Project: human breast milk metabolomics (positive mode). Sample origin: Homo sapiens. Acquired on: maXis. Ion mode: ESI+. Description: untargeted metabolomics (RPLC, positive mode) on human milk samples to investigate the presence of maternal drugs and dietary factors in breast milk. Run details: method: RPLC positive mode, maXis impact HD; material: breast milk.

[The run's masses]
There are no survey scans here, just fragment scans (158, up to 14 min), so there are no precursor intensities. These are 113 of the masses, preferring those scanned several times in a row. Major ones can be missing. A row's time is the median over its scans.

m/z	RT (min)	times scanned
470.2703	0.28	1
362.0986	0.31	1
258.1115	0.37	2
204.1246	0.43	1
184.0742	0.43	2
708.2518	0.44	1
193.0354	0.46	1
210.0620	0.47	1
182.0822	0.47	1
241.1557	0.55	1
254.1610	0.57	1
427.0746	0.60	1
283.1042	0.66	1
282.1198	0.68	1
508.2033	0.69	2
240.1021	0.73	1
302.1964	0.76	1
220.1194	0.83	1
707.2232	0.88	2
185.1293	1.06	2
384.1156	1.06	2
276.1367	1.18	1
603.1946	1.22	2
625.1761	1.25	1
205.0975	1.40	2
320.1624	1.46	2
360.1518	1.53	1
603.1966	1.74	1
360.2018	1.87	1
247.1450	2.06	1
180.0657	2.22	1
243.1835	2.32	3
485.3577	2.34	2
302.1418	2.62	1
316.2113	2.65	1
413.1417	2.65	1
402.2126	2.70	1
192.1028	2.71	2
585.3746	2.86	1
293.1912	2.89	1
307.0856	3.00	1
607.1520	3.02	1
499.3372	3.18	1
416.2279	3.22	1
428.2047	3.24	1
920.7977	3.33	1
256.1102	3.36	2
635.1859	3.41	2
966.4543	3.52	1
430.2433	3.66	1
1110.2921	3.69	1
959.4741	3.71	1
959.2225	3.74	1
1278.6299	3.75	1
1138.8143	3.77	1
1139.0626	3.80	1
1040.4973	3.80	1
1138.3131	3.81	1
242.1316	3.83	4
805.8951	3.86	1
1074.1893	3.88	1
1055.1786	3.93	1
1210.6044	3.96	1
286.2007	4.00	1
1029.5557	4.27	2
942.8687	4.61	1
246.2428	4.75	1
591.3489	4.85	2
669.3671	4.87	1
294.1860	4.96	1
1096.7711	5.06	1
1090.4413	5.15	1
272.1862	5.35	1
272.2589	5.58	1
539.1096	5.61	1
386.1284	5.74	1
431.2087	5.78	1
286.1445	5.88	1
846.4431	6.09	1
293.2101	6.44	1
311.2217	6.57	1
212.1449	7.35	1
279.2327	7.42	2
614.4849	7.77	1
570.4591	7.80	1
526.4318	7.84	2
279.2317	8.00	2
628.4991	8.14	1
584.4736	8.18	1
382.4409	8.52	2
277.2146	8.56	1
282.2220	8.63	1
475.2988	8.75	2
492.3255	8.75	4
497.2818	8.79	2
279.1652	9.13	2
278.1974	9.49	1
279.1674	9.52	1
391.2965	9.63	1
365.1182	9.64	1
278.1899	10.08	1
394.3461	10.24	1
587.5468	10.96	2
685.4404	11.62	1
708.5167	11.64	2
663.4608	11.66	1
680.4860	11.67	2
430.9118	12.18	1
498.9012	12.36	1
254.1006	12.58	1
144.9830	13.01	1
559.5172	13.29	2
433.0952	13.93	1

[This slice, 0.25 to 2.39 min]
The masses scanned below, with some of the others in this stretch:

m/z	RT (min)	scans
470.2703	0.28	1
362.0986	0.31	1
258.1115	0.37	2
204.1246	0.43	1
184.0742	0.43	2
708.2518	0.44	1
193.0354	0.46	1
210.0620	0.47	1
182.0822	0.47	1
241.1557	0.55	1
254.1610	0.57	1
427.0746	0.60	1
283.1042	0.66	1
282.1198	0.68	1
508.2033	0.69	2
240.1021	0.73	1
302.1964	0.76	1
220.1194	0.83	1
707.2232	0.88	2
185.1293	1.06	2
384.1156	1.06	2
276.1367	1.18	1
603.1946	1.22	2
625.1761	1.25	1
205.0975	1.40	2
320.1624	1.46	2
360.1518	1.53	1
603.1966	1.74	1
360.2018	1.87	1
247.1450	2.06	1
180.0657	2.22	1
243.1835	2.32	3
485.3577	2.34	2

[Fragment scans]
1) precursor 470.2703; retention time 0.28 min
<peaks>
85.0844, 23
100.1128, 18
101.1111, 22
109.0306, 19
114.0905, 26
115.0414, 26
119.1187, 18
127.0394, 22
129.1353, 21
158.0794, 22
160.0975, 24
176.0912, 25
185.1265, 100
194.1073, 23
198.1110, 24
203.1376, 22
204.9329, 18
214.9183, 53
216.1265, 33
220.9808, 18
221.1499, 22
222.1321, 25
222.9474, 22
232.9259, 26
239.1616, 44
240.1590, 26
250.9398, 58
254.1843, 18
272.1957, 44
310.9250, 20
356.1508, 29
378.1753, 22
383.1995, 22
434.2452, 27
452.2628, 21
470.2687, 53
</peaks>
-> Mass differences fit H2O to 452.2628. Small ions: 119.1187 C5H15N2O+, 100.1128 C6H14N+.

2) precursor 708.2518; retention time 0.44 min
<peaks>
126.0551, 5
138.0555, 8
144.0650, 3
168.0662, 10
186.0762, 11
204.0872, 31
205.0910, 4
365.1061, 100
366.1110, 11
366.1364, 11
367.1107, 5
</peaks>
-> Formula candidates: C33H42NO16+, score 0.41.

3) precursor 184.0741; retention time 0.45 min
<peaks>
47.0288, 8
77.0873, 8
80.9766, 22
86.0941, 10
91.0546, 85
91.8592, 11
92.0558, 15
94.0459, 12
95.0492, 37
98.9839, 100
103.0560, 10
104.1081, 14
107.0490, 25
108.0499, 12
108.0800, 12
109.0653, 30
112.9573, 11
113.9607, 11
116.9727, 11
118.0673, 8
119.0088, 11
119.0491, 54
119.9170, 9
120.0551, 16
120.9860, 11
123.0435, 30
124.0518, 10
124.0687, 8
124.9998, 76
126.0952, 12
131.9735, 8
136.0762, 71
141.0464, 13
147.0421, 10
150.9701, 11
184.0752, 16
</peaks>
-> Composition C5H15NO4P+; not identified further. Confidence 0.99.
Peaks: 98.9839 = H4O4P+ loss of C5H11N | 104.1081 = C5H14NO+ loss of HPO3 | 124.9998 = C2H6O4P+ loss of C3H9N | 184.0752 = C5H15NO4P+ precursor

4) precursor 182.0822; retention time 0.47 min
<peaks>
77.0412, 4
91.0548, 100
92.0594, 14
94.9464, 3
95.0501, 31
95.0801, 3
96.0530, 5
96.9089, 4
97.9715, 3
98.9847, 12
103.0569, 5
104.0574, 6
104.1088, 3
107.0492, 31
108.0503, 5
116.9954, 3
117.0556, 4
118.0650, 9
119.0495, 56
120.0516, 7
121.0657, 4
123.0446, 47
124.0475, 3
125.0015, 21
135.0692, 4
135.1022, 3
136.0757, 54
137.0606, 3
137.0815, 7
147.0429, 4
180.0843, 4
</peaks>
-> [M+H]+ of C9H11NO3. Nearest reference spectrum Tyrosine, NC(Cc1ccc(O)cc1)C(=O)O; the fit is partial, so an isomer is as likely.
Peaks: 91.0548 = C7H7+ loss of C2H5NO3 | 95.0501 = C6H7O+ loss of C3H5NO2 | 107.0492 = C7H7O+ loss of C2H5NO2 | 119.0495 = C8H7O+ loss of CH5NO2 | 123.0446 = C7H7O2+ loss of C2H5NO | 136.0757 = C8H10NO+ loss of CH2O2

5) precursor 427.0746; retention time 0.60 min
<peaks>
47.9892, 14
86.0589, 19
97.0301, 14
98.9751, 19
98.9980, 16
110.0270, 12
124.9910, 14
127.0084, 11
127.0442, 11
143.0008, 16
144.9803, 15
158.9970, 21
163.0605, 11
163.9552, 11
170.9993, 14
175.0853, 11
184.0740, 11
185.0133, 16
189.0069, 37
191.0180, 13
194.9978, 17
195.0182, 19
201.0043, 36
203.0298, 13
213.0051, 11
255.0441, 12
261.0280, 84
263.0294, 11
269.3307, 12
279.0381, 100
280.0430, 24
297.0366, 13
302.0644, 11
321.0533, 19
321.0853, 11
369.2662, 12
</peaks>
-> Small ions: 97.0301 C5H5O2+, 86.0589 C4H8NO+.

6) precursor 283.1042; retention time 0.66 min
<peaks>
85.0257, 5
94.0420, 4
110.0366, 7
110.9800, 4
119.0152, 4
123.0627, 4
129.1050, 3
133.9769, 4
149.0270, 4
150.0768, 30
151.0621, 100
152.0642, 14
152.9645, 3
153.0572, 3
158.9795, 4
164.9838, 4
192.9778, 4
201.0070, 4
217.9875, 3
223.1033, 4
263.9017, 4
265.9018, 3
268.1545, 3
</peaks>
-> Likely formula C11H14N4O5 ([M+H]+, ion C11H15N4O5+). Confidence 0.91. Class: Purine nucleosides.
Peaks: 150.0768 = C5H12NO4+ | 151.0621 = C6H7N4O+

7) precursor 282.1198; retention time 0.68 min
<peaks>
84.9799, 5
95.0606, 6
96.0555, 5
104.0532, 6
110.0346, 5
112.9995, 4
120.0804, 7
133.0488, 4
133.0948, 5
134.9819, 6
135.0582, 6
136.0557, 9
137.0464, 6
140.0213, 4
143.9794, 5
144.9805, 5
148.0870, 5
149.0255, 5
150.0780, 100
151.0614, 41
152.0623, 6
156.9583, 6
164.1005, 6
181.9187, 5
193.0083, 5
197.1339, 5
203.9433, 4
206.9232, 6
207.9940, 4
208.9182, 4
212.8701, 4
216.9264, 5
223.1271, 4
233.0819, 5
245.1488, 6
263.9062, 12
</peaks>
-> Composition C11H16N5O4+; not identified further. Confidence 0.99. Class: Purine nucleosides.
Peaks: 95.0606 = C5H7N2+ | 96.0555 = C4H6N3+ | 110.0346 = C4H4N3O+ | 112.9995 = C3HN2O3+ | 120.0804 = C8H10N+ | 133.0488 = C5H9O4+ | 137.0464 = C5H5N4O+ | 148.0870 = C8H10N3+ | 150.0780 = C6H8N5+ | 151.0614 = C6H7N4O+

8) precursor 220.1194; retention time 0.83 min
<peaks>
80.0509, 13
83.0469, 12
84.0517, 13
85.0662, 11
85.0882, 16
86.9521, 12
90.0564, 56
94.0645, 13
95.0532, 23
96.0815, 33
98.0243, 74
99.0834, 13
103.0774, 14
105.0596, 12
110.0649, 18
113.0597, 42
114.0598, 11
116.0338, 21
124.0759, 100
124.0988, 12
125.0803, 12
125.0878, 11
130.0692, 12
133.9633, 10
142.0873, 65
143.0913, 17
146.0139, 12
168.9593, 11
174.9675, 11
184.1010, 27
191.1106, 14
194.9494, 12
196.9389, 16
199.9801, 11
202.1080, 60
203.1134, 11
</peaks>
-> Likely pantothenic acid, CC(C)(CO)C(O)C(=O)NCCC(=O)O (C9H17NO5, [M+H]+). Confidence 0.87. Class: Organooxygen compounds.
Structure candidates for C9H17NO5 [M+H]+, most likely first: 87% pantothenic acid, CC(C)(CO)C(O)C(=O)NCCC(=O)O | 13% not listed
Peaks: 80.0509 = C5H6N+ | 85.0662 = C5H9O+ | 90.0564 = C3H8NO2+ | 94.0645 = C6H8N+ | 96.0815 = C6H10N+ | 98.0243 = C4H4NO2+ | 113.0597 = C6H9O2+ | 116.0338 = C4H6NO3+ (*C(=O)NCCC(=O)O) | 124.0759 = C7H10NO+ | 142.0873 = C7H12NO2+ loss of C2H6O3 | 202.1080 = C9H16NO4+ loss of H2O

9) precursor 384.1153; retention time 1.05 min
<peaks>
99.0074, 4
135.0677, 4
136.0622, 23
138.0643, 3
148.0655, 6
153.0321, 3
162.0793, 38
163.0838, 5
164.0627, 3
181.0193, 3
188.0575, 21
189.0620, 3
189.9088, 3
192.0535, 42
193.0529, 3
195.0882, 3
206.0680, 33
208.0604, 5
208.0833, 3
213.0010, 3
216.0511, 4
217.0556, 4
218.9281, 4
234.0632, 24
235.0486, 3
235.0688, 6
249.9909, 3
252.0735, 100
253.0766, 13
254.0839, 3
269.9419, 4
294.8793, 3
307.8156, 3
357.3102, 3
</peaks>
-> C14H17N5O8, [M+H]+: S-N6-succinyladenosine or an isomer (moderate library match). O=C(O)CC(Nc1ncnc2c1ncn2C1OC(CO)C(O)C1O)C(=O)O.
Peaks: 252.0735 = C9H10N5O4+

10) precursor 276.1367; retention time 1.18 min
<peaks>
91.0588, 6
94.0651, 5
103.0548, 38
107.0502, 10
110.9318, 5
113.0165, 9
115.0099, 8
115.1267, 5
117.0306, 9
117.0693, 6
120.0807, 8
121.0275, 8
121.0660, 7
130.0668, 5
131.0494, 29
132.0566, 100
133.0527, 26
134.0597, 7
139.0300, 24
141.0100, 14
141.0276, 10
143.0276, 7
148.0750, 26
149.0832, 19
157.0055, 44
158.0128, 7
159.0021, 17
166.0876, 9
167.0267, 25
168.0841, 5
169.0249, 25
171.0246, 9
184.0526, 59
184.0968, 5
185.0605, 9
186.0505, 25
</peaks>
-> Reads as calcium adduct ion (CaC10H24N2O4+). Confidence 0.52.

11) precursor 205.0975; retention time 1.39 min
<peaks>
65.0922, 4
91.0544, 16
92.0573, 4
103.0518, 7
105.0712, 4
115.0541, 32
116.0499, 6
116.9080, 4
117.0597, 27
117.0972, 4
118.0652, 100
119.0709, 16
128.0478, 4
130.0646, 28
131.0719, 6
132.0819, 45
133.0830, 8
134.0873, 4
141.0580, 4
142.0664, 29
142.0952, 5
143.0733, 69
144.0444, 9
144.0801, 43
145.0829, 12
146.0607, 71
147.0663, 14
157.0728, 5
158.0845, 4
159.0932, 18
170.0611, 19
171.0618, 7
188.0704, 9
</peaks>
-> Neutral formula C11H12N2O2 ([M+H]+); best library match Tryptophan, SMILES NC(Cc1c[nH]c2ccccc12)C(=O)O. Regioisomers cannot be ruled out by MS2. (Organoheterocyclic compounds > Indoles and derivatives).
Peaks: 91.0544 = C7H7+ | 115.0541 = C9H7+ loss of C2H6N2O2 | 118.0652 = C8H8N+ (*c1c[nH]c2ccccc12) | 130.0646 = C9H8N+ indolylmethyl (quinolinium) | 132.0819 = C9H10N+ (*Cc1c[nH]c2ccccc12) | 142.0664 = C10H8N+ loss of CH5NO2 | 144.0801 = C10H10N+ loss of CH3NO2 | 146.0607 = C9H8NO+ loss of C2H5NO | 159.0932 = C10H11N2+ tryptophan immonium | 170.0611 = C11H8NO+ loss of H2O + NH3 | 188.0704 = C11H10NO2+ loss of NH3

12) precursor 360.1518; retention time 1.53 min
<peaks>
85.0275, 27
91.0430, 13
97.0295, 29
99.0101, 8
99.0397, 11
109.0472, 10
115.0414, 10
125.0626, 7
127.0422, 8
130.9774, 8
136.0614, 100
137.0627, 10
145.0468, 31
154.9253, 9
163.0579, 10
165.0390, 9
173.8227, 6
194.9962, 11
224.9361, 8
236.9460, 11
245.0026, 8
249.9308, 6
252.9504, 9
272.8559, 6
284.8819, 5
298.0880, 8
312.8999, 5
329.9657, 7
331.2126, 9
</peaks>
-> Best ion formula, uncertain: C12H26NO11+. Confidence 0.84.
Peaks: 85.0275 = C4H5O2+ | 97.0295 = C5H5O2+ | 165.0390 = C5H9O6+

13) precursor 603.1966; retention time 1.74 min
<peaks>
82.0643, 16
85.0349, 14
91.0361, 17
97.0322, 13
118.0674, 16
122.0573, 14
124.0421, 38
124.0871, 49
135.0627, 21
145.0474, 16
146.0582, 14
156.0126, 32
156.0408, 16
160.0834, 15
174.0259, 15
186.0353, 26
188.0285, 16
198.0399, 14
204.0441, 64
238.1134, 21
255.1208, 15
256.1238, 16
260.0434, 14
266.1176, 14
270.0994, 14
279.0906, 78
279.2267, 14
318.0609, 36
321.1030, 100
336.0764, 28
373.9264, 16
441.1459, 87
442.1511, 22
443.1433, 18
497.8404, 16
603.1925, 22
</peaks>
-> Tentatively Cc1cc(C)nc(NS(=O)(=O)c2ccc(NC3OC(CO)C(OC4OC(CO)C(O)C(O)C4O)C(O)C3O)cc2)n1 or a related isomer (C24H34N4O12S, [M+H]+). Confidence 0.57. Class: Benzene and substituted derivatives.
Peaks: 82.0643 = C5H8N+ | 118.0674 = C5H12NS+ | 124.0421 = C3H10NO2S+ | 124.0871 = C6H10N3+ | 156.0408 = C5H6N3O3+ | 174.0259 = C2H8NO8+ | 188.0285 = C9H6N3S+ | 198.0399 = C8H8NO5+ | 256.1238 = C9H22NO5S+ | 336.0764 = C12H18NO8S+ | 441.1459 = C18H25N4O7S+ | 603.1925 = C24H35N4O12S+ precursor

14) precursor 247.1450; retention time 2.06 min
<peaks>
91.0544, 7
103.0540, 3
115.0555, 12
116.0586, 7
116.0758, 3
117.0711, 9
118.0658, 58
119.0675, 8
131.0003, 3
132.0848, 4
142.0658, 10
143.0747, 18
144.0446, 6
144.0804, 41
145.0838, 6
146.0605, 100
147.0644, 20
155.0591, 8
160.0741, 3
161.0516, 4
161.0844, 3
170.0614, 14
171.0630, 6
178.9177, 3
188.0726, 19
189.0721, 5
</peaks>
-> Composition C14H19N2O2+; not identified further. Confidence 1.00.
Peaks: 91.0544 = C7H7+ | 115.0555 = C9H7+ | 117.0711 = C9H9+ | 118.0658 = C8H8N+ | 142.0658 = C10H8N+ | 144.0446 = C9H6NO+ | 144.0804 = C10H10N+ | 146.0605 = C9H8NO+ | 170.0614 = C11H8NO+ | 188.0726 = C11H10NO2+ loss of C3H9N

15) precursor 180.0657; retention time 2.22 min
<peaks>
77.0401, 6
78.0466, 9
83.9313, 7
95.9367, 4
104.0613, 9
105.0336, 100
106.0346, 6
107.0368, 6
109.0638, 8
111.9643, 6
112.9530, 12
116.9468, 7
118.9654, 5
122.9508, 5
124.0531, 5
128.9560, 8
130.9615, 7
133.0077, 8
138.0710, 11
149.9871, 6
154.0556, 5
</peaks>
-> Composition C9H10NO3+; not identified further. Confidence 0.98. Class: Benzene and substituted derivatives.
Peaks: 77.0401 = C6H5+ | 105.0336 = C7H5O+ loss of C2H5NO2 | 109.0638 = C7H9O+ loss of C2HNO2

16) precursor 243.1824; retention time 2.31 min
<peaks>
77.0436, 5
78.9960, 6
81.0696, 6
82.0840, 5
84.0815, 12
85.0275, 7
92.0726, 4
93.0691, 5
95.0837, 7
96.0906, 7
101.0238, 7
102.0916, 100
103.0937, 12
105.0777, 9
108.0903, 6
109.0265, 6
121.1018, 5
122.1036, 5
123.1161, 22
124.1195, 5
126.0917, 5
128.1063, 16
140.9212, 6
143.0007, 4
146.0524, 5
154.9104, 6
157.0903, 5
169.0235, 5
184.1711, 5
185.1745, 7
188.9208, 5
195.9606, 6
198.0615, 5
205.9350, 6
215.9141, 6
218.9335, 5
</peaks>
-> Formula candidates: C11H23N4O2+, score 0.21. Small ions: 121.1018 C9H13+, 84.0815 C5H10N+.

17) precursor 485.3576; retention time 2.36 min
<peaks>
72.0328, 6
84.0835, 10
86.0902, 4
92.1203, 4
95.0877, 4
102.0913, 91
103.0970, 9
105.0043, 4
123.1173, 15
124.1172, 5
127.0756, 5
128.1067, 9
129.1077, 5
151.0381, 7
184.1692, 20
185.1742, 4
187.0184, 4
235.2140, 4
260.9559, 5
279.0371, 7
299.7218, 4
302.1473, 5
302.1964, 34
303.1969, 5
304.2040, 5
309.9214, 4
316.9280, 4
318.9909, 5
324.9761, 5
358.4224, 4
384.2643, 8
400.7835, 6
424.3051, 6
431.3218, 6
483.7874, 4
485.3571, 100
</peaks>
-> Tentatively CC1(C)CC(OC(=O)CCC(=O)OC2CC(C)(C)N(CCO)C(C)(C)C2)CC(C)(C)N1CCO (C26H48N2O6, [M+H]+). A better scan would help confirm this. Confidence 0.53.
Structure candidates for C26H48N2O6 [M+H]+, most likely first: 53% CC1(C)CC(OC(=O)CCC(=O)OC2CC(C)(C)N(CCO)C(C)(C)C2)CC(C)(C)N1CCO | 3% CCON1C(C)(C)CC(OC(=O)CCC(=O)OC2CC(C)(C)N(OCC)C(C)(C)C2)CC1(C)C | 44% not listed
Peaks: 102.0913 = C5H12NO+ | 123.1173 = C9H15+ | 127.0756 = C7H11O2+ | 128.1067 = C7H14NO+ | 151.0381 = C8H7O3+ | 184.1692 = C11H22NO+ | 302.1964 = C15H28NO5+ | 424.3051 = C24H42NO5+ loss of C2H7NO | 485.3571 = C26H49N2O6+ precursor

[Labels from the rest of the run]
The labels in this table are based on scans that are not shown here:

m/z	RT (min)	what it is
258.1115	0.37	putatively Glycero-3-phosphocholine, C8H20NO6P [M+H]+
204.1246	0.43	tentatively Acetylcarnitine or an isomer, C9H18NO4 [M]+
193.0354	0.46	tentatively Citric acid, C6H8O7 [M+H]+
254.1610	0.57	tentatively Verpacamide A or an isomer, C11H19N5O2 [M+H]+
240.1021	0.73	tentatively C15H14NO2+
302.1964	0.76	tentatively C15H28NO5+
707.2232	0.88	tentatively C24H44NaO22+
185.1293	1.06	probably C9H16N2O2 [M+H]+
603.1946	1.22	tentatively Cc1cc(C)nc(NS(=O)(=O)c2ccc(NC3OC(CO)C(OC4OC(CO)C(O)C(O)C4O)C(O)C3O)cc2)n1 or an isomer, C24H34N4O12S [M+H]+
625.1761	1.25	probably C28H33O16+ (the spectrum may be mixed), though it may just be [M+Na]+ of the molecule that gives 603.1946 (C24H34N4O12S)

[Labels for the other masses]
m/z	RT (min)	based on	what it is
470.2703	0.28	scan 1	unlabelled
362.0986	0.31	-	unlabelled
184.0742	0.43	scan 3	C5H15NO4P+
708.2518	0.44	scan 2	unlabelled
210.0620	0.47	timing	probably [M+NH4]+ of the molecule that gives 193.0354 (tentatively Citric acid)
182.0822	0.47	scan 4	tentatively Tyrosine or an isomer, C9H11NO3 [M+H]+
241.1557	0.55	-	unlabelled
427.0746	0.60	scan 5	unlabelled
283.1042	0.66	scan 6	probably C11H14N4O5 [M+H]+
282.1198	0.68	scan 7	C11H16N5O4+
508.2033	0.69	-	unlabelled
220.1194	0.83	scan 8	likely pantothenic acid, C9H17NO5 [M+H]+
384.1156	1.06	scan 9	tentatively S-N6-succinyladenosine or an isomer, C14H17N5O8 [M+H]+
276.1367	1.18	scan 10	probably a calcium adduct ion
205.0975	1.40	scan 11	putatively Tryptophan, C11H12N2O2 [M+H]+
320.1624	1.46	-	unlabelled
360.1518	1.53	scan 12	tentatively C12H26NO11+
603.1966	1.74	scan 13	tentatively Cc1cc(C)nc(NS(=O)(=O)c2ccc(NC3OC(CO)C(OC4OC(CO)C(O)C(O)C4O)C(O)C3O)cc2)n1 or an isomer, C24H34N4O12S [M+H]+
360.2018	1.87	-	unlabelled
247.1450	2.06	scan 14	C14H19N2O2+
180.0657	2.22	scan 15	C9H10NO3+
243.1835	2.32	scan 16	unlabelled
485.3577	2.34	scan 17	tentatively CC1(C)CC(OC(=O)CCC(=O)OC2CC(C)(C)N(CCO)C(C)(C)C2)CC(C)(C)N1CCO, C26H48N2O6 [M+H]+, usually a lab contaminant

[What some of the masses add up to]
- At 0.46 min, 2 masses probably come from one molecule, tentatively Citric acid (C6H8O7): 193.0354 [M+H]+ and 210.0620 [M+NH4]+.